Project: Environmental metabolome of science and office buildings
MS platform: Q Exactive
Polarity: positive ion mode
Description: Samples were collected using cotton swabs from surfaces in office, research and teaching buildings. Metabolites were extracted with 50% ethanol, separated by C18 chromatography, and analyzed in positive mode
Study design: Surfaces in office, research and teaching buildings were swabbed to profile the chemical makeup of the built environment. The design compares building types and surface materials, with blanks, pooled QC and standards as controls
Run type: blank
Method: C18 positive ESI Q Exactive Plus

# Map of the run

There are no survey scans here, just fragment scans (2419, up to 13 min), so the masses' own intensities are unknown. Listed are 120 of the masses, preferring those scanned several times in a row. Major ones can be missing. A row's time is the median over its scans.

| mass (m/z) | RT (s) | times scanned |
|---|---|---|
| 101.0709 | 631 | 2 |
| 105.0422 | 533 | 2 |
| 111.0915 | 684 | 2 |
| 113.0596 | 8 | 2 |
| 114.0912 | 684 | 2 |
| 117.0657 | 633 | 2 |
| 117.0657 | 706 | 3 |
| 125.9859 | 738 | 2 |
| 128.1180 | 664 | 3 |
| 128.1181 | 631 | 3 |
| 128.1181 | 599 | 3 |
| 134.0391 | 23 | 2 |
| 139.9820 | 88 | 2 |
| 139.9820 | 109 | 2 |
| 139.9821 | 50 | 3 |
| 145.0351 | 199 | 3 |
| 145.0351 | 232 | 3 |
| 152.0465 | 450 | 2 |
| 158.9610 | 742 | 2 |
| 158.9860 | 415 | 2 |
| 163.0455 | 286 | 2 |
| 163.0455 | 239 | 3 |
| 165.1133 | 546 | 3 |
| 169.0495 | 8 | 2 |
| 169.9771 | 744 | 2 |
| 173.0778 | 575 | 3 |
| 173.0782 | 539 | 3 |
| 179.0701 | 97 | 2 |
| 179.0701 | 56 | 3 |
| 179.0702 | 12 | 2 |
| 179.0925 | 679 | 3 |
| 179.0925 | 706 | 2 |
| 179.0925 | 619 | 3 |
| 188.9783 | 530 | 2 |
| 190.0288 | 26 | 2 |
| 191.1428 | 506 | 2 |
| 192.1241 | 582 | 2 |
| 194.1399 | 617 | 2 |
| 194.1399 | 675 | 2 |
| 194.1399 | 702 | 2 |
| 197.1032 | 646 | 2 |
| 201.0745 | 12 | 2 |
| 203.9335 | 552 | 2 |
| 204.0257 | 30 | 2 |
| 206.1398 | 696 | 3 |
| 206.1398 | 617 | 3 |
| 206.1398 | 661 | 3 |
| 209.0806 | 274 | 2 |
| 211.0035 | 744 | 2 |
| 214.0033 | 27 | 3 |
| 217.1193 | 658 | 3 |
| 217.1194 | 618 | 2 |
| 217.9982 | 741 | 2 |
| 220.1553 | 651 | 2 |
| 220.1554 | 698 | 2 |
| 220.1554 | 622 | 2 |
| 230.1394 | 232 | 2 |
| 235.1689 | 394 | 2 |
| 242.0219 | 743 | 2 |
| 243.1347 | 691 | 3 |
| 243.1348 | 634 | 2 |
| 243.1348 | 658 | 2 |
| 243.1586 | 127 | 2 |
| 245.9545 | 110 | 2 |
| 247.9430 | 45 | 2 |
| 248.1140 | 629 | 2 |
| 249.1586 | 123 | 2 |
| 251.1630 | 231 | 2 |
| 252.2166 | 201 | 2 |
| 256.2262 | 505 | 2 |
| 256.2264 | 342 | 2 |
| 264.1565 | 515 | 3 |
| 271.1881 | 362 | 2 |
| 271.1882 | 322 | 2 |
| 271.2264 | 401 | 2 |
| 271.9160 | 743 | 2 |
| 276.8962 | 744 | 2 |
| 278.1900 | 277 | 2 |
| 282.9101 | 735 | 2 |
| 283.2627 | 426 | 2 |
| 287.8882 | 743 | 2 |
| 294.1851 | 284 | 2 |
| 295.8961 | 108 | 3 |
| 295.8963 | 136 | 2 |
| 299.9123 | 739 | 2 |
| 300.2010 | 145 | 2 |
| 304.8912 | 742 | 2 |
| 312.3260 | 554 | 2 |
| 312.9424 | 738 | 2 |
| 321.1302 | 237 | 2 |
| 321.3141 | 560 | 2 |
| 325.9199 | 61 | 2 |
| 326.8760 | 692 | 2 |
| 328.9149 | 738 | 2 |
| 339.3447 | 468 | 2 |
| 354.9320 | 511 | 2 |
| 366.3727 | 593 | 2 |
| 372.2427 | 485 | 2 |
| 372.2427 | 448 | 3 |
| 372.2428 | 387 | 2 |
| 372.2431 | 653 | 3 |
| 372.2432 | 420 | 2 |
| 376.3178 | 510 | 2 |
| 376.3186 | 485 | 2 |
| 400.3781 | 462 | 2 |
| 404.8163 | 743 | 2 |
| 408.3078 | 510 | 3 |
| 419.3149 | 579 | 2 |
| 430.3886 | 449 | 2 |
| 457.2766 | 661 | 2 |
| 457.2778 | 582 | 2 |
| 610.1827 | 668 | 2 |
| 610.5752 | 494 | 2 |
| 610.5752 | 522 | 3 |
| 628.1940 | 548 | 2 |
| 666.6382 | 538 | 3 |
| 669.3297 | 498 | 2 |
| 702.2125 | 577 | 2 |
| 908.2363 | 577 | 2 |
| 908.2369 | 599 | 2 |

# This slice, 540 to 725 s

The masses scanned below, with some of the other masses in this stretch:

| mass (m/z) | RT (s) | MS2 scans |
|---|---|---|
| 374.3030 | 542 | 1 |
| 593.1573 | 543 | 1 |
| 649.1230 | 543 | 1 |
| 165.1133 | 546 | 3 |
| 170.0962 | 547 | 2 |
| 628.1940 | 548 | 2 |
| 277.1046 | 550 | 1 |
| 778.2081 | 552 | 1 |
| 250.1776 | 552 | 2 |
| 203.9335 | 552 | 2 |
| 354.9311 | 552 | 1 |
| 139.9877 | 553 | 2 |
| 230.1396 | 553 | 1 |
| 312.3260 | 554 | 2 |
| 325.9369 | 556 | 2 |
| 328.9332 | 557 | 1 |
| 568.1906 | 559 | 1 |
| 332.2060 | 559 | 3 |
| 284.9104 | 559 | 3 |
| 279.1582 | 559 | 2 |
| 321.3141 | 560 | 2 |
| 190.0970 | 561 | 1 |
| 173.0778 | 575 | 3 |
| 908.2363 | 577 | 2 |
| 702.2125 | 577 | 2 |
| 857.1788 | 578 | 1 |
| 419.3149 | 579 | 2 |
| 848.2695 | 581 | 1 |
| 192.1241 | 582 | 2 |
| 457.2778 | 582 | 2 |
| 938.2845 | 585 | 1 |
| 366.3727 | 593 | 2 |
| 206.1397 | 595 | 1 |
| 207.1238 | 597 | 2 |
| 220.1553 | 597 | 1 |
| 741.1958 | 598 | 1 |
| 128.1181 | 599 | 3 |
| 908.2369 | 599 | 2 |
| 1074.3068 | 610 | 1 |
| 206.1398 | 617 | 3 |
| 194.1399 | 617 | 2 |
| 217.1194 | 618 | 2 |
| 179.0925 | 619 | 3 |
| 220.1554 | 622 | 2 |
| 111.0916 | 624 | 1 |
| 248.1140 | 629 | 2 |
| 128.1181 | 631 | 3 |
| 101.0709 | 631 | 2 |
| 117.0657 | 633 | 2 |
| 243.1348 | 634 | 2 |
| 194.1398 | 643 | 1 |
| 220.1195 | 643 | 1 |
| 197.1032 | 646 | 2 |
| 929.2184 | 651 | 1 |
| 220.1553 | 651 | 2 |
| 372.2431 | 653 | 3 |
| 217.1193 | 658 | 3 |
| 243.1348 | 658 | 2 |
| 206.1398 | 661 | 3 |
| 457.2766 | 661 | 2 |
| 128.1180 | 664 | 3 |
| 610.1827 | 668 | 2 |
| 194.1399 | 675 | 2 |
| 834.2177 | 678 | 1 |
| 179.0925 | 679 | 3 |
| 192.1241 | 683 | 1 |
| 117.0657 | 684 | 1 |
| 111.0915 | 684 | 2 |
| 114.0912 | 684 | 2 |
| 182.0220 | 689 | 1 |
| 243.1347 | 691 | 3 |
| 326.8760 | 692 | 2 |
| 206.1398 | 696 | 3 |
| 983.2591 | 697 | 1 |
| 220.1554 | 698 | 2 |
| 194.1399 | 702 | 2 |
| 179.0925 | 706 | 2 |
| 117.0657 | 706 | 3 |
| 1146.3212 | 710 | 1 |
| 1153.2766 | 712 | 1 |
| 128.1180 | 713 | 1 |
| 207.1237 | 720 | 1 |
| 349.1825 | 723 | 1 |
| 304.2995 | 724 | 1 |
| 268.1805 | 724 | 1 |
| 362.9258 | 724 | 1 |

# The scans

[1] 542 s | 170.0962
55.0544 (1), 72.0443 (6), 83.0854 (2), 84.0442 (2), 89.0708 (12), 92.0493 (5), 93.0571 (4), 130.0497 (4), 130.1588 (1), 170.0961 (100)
The ion is C12H12N+. Possibly formed in the source.

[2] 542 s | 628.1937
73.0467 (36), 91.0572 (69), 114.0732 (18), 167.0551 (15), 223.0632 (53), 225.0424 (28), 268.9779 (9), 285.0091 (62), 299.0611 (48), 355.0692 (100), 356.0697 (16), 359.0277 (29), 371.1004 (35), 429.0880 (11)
Reads as siloxane background ion.

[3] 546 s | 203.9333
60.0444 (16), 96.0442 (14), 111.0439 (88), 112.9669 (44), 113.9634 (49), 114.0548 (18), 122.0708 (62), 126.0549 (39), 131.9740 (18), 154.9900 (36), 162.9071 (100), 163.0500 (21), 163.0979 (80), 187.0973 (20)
Unknown.

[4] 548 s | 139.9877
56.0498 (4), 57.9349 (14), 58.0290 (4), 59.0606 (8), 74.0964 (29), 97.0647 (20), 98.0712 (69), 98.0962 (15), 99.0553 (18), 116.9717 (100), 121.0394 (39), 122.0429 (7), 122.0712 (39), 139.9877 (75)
Reads as inorganic or metal-containing ion. This scan alone may not settle the call.

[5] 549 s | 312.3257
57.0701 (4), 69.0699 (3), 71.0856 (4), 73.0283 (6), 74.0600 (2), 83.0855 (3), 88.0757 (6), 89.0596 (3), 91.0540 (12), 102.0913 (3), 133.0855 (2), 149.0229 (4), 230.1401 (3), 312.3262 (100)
The ion is C20H42NO+. Possibly formed in the source.

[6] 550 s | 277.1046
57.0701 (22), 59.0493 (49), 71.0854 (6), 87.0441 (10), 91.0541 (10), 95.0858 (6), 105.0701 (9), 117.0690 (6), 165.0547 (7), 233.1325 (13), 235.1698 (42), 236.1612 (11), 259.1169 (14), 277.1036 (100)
Small ions: 105.0701 C8H9+, 95.0858 C7H11+, 91.0541 C7H7+, 87.0441 C4H7O2+, 71.0854 C5H11+, 59.0493 C3H7O+, 57.0701 C4H9+. Often a marker: 91.0541 (benzyl or tropylium); isomers are possible.

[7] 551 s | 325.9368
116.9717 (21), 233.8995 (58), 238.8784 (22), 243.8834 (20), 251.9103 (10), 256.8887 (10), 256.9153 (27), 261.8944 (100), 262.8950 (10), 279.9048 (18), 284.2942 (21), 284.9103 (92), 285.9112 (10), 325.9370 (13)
Reads as inorganic or metal-containing ion.

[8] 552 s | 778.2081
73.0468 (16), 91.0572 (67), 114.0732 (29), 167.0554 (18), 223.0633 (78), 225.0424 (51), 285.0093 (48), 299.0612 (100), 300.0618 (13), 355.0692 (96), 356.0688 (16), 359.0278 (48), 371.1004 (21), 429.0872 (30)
Reads as siloxane background ion.

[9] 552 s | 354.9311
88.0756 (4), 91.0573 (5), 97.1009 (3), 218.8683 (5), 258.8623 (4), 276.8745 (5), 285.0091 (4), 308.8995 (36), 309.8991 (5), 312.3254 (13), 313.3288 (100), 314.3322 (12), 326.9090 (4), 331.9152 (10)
Reads as inorganic or metal-containing ion. This scan alone may not settle the call.

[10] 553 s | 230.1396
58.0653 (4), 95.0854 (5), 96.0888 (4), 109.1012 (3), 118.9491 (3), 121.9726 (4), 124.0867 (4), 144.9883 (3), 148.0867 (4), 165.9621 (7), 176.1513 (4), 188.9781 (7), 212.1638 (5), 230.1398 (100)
The ion is C12H16N5+. This scan alone may not settle the call.

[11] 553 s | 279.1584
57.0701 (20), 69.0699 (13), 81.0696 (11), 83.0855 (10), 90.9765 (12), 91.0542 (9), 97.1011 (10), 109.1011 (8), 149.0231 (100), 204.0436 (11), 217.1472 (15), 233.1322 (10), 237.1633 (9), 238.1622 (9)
Ion C16H23O4+, likely [M+H]+ of C16H22O4; structure open. Likely class: Benzene and substituted derivatives.
Annotated peaks:
149.0231 C8H5O3+ loss of C8H18O
109.1011 C8H13+ loss of C8H10O4
97.1011 C7H13+ loss of C9H10O4
91.0542 C7H7+ loss of C9H16O4
83.0855 C6H11+ loss of C10H12O4
81.0696 C6H9+ loss of C10H14O4
69.0699 C5H9+
57.0701 C4H9+
Possible structures for C16H22O4 [M+H]+ (probability):
0.07 Dibutyl phthalate, CCCCOC(=O)c1ccccc1C(=O)OCCCC
0.05 Octyl hydrogen phthalate, CCCCCCCCOC(=O)c1ccccc1C(=O)O
0.05 Diisobutyl phthalate, CC(C)COC(=O)c1ccccc1C(=O)OCC(C)C
0.83 something else

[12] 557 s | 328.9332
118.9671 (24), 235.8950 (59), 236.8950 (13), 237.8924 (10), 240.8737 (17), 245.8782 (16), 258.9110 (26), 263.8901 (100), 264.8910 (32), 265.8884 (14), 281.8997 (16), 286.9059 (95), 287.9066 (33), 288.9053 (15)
Reads as inorganic or metal-containing ion.

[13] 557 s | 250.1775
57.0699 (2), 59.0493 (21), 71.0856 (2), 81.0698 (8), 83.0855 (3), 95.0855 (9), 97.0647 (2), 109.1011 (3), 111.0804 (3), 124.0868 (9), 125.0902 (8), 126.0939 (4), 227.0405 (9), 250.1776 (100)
[M+Na]+ of C13H25NO2; a weak lead is 13-aminotridec-8-enoic acid, NCCCCC=CCCCCCCC(=O)O or something close to it. Another ion of the same compound would help confirm this.
Annotated peaks:
250.1776 C13H25NNaO2+ (precursor)
111.0804 C7H11O+ loss of C6H14NNaO
109.1011 C8H13+ loss of C5H12NNaO2
97.0647 C6H9O+ loss of C7H16NNaO
95.0855 C7H11+ loss of C6H14NNaO2
83.0855 C6H11+ loss of C7H14NNaO2
81.0698 C6H9+ loss of C7H16NNaO2
71.0856 C5H11+ loss of C8H14NNaO2
59.0493 C3H7O+ loss of C10H18NNaO
57.0699 C4H9+ loss of C9H16NNaO2

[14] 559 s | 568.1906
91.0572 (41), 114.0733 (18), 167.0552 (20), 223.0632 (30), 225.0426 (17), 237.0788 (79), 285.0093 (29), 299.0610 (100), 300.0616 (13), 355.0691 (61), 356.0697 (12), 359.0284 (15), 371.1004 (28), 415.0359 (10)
Reads as siloxane background ion.

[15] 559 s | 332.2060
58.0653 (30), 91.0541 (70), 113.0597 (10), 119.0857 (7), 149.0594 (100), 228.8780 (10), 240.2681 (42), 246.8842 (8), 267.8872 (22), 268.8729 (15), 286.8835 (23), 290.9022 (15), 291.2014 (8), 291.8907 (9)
Best ion formula, uncertain: C16H30NO6+. The call may need more than this one scan.
Annotated peaks:
149.0594 C9H9O2+
119.0857 C9H11+
113.0597 C6H9O2+
91.0541 C7H7+
58.0653 C3H8N+

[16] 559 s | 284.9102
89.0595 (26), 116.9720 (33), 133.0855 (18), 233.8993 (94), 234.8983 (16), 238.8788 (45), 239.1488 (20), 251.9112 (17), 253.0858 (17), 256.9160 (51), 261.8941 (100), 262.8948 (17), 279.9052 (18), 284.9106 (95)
Reads as inorganic or metal-containing ion.

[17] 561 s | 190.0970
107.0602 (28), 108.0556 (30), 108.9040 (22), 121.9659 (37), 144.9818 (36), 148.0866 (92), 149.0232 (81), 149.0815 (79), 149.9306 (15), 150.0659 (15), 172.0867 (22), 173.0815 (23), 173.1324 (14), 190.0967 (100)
Ion C10H12N3O+, likely [M+H]+ of C10H11N3O; structure open.

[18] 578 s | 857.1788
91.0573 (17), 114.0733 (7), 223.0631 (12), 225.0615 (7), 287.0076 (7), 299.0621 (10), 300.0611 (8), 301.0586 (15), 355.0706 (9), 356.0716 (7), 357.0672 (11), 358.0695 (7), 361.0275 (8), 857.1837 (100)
Not annotated.

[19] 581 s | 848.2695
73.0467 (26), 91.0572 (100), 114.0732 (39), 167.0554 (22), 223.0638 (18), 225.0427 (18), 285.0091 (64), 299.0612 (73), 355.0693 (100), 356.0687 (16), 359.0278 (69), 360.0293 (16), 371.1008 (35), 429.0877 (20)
Reads as siloxane background ion.

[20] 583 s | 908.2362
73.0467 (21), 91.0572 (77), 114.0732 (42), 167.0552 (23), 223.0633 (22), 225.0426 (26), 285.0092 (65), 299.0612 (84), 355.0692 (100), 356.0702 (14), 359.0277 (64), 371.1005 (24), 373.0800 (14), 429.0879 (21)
Reads as siloxane background ion.

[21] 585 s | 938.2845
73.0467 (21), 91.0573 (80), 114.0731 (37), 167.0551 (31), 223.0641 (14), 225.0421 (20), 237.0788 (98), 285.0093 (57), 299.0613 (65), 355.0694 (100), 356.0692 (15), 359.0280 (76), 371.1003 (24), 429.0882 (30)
Reads as siloxane background ion.

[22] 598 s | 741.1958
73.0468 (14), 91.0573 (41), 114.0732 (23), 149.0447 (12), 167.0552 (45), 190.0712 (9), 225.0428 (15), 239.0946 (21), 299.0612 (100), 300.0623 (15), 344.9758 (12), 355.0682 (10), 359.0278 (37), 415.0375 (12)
Reads as siloxane background ion.

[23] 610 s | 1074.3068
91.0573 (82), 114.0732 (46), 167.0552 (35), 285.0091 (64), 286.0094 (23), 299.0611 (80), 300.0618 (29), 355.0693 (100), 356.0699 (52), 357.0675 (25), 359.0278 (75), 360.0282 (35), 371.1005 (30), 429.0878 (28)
Reads as siloxane background ion.

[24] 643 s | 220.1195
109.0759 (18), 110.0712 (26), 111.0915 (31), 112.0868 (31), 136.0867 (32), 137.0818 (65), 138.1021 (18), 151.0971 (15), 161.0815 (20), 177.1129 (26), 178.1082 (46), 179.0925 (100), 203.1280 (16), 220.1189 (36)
Best ion formula, uncertain: C10H14N5O+.
Annotated peaks:
220.1189 C10H14N5O+ (precursor)
179.0925 C8H11N4O+ loss of C2H3N
178.1082 C8H12N5+ loss of C2H2O
161.0815 C8H9N4+ loss of C2H5NO
151.0971 C7H11N4+ loss of C3H3NO
138.1021 C7H12N3+ loss of C3H2N2O
137.0818 C6H9N4+ loss of C4H5NO
136.0867 C7H10N3+ loss of C3H4N2O
112.0868 C5H10N3+ loss of C5H4N2O
111.0915 C6H11N2+ loss of C4H3N3O
110.0712 C5H8N3+ loss of C5H6N2O
109.0759 C6H9N2+ loss of C4H5N3O

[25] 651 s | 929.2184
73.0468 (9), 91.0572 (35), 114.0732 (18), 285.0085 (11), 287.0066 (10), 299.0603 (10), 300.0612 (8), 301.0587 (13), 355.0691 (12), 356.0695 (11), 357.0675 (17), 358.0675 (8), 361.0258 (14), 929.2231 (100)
Not annotated.

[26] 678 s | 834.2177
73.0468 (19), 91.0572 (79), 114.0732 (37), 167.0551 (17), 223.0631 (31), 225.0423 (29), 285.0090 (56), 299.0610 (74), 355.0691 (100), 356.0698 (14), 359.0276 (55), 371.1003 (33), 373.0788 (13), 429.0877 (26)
Reads as siloxane background ion.

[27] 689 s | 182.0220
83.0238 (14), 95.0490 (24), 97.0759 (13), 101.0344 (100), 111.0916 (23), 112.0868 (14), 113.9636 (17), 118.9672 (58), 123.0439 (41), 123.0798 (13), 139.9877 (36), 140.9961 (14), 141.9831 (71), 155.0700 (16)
Small ions: 101.0344 C3H5N2O2+.

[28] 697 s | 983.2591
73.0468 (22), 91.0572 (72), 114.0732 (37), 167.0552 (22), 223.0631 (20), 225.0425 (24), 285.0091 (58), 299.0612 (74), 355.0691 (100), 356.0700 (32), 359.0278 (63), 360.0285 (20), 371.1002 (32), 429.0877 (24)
Reads as siloxane background ion.

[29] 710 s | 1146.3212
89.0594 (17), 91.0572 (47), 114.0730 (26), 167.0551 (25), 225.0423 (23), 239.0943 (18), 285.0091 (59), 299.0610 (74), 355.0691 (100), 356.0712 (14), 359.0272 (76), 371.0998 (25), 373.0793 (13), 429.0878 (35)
Reads as siloxane background ion.

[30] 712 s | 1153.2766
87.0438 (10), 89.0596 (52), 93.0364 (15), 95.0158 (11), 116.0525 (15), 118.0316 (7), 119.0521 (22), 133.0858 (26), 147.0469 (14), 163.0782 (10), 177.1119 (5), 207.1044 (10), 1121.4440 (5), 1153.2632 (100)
Small ions: 133.0858 C6H13O3+, 89.0596 C4H9O2+, 87.0438 C4H7O2+. Often a marker: 133.0858 (polyethylene glycol unit), 89.0596 (polyethylene glycol unit); isomers are possible.

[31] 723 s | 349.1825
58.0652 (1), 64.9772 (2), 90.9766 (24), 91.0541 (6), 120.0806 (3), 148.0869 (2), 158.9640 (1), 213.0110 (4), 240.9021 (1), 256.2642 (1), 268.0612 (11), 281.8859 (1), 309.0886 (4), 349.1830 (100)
Small ions: 148.0869 C8H10N3+, 120.0806 C8H10N+, 91.0541 C7H7+. Often a marker: 91.0541 (benzyl or tropylium); isomers are possible.

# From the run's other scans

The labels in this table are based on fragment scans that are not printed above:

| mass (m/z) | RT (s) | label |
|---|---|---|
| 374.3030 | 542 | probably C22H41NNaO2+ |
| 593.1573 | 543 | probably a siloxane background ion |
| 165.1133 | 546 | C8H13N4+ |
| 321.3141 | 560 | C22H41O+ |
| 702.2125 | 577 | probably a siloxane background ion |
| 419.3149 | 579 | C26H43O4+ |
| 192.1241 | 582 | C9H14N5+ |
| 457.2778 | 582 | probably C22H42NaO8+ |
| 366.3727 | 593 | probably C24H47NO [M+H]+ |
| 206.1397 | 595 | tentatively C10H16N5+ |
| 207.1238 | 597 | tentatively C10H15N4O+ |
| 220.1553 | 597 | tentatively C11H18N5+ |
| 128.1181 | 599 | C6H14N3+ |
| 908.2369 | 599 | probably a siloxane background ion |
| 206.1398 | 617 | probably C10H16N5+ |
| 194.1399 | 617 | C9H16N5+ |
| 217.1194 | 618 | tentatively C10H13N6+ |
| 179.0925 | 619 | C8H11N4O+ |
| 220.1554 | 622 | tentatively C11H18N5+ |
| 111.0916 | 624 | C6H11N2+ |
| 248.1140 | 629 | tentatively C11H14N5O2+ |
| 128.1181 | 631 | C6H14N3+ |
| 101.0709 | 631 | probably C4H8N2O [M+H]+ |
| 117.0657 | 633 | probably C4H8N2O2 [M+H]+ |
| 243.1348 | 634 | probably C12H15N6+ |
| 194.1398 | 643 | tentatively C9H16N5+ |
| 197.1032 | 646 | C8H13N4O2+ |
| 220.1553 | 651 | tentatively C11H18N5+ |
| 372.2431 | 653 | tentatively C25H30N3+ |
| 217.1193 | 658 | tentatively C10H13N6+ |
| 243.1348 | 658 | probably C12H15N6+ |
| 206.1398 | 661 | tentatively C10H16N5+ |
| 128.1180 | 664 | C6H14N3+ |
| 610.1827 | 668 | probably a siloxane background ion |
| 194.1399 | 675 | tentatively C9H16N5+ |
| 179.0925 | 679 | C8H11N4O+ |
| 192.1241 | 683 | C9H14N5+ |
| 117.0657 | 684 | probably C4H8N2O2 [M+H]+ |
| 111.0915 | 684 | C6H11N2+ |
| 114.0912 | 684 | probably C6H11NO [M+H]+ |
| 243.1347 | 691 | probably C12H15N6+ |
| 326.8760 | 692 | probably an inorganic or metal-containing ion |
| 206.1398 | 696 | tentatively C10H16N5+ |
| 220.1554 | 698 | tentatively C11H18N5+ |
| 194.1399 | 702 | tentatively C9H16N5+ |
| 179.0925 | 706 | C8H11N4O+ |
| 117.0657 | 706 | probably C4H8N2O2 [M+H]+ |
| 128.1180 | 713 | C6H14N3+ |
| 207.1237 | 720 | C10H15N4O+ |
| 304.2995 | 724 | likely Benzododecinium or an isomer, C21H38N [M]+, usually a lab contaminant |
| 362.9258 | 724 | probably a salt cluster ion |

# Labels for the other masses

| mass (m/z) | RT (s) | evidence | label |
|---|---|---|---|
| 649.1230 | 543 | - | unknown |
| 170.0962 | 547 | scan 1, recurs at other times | probably C12H12N+ (perhaps background, or a peak's tail) |
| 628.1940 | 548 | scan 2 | probably a siloxane background ion |
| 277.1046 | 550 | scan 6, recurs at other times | unknown (perhaps background, or a peak's tail) |
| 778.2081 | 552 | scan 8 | probably a siloxane background ion |
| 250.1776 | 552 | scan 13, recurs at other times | tentatively 13-aminotridec-8-enoic acid or an isomer, C13H25NO2 [M+Na]+ (perhaps background, or a peak's tail) |
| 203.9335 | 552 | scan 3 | unknown |
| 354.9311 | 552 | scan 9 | probably an inorganic or metal-containing ion |
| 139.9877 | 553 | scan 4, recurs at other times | probably an inorganic or metal-containing ion (perhaps background, or a peak's tail) |
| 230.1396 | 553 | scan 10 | probably C12H16N5+ |
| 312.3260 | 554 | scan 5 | probably C20H42NO+ |
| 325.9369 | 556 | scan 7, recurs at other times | probably an inorganic or metal-containing ion (perhaps background, or a peak's tail) |
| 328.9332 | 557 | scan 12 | probably an inorganic or metal-containing ion |
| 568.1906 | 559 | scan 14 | probably a siloxane background ion |
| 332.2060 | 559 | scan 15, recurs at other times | tentatively C16H30NO6+ (perhaps background, or a peak's tail) |
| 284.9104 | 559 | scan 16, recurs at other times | probably an inorganic or metal-containing ion (perhaps background, or a peak's tail) |
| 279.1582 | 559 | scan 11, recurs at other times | probably C16H22O4 [M+H]+ (perhaps background, or a peak's tail) |
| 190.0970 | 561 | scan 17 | probably C10H11N3O [M+H]+ |
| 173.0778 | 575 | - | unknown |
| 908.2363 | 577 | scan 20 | probably a siloxane background ion |
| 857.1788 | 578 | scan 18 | unknown |
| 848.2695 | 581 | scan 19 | probably a siloxane background ion |
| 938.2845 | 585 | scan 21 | probably a siloxane background ion |
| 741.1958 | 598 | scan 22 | probably a siloxane background ion |
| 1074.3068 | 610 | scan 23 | probably a siloxane background ion |
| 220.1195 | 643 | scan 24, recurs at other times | tentatively C10H14N5O+ (perhaps background, or a peak's tail) |
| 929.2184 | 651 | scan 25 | unknown |
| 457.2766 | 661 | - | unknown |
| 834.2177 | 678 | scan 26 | probably a siloxane background ion |
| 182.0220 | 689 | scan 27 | unknown |
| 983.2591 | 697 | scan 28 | probably a siloxane background ion |
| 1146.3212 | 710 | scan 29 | probably a siloxane background ion |
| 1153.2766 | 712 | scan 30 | unknown |
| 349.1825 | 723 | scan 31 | unknown |
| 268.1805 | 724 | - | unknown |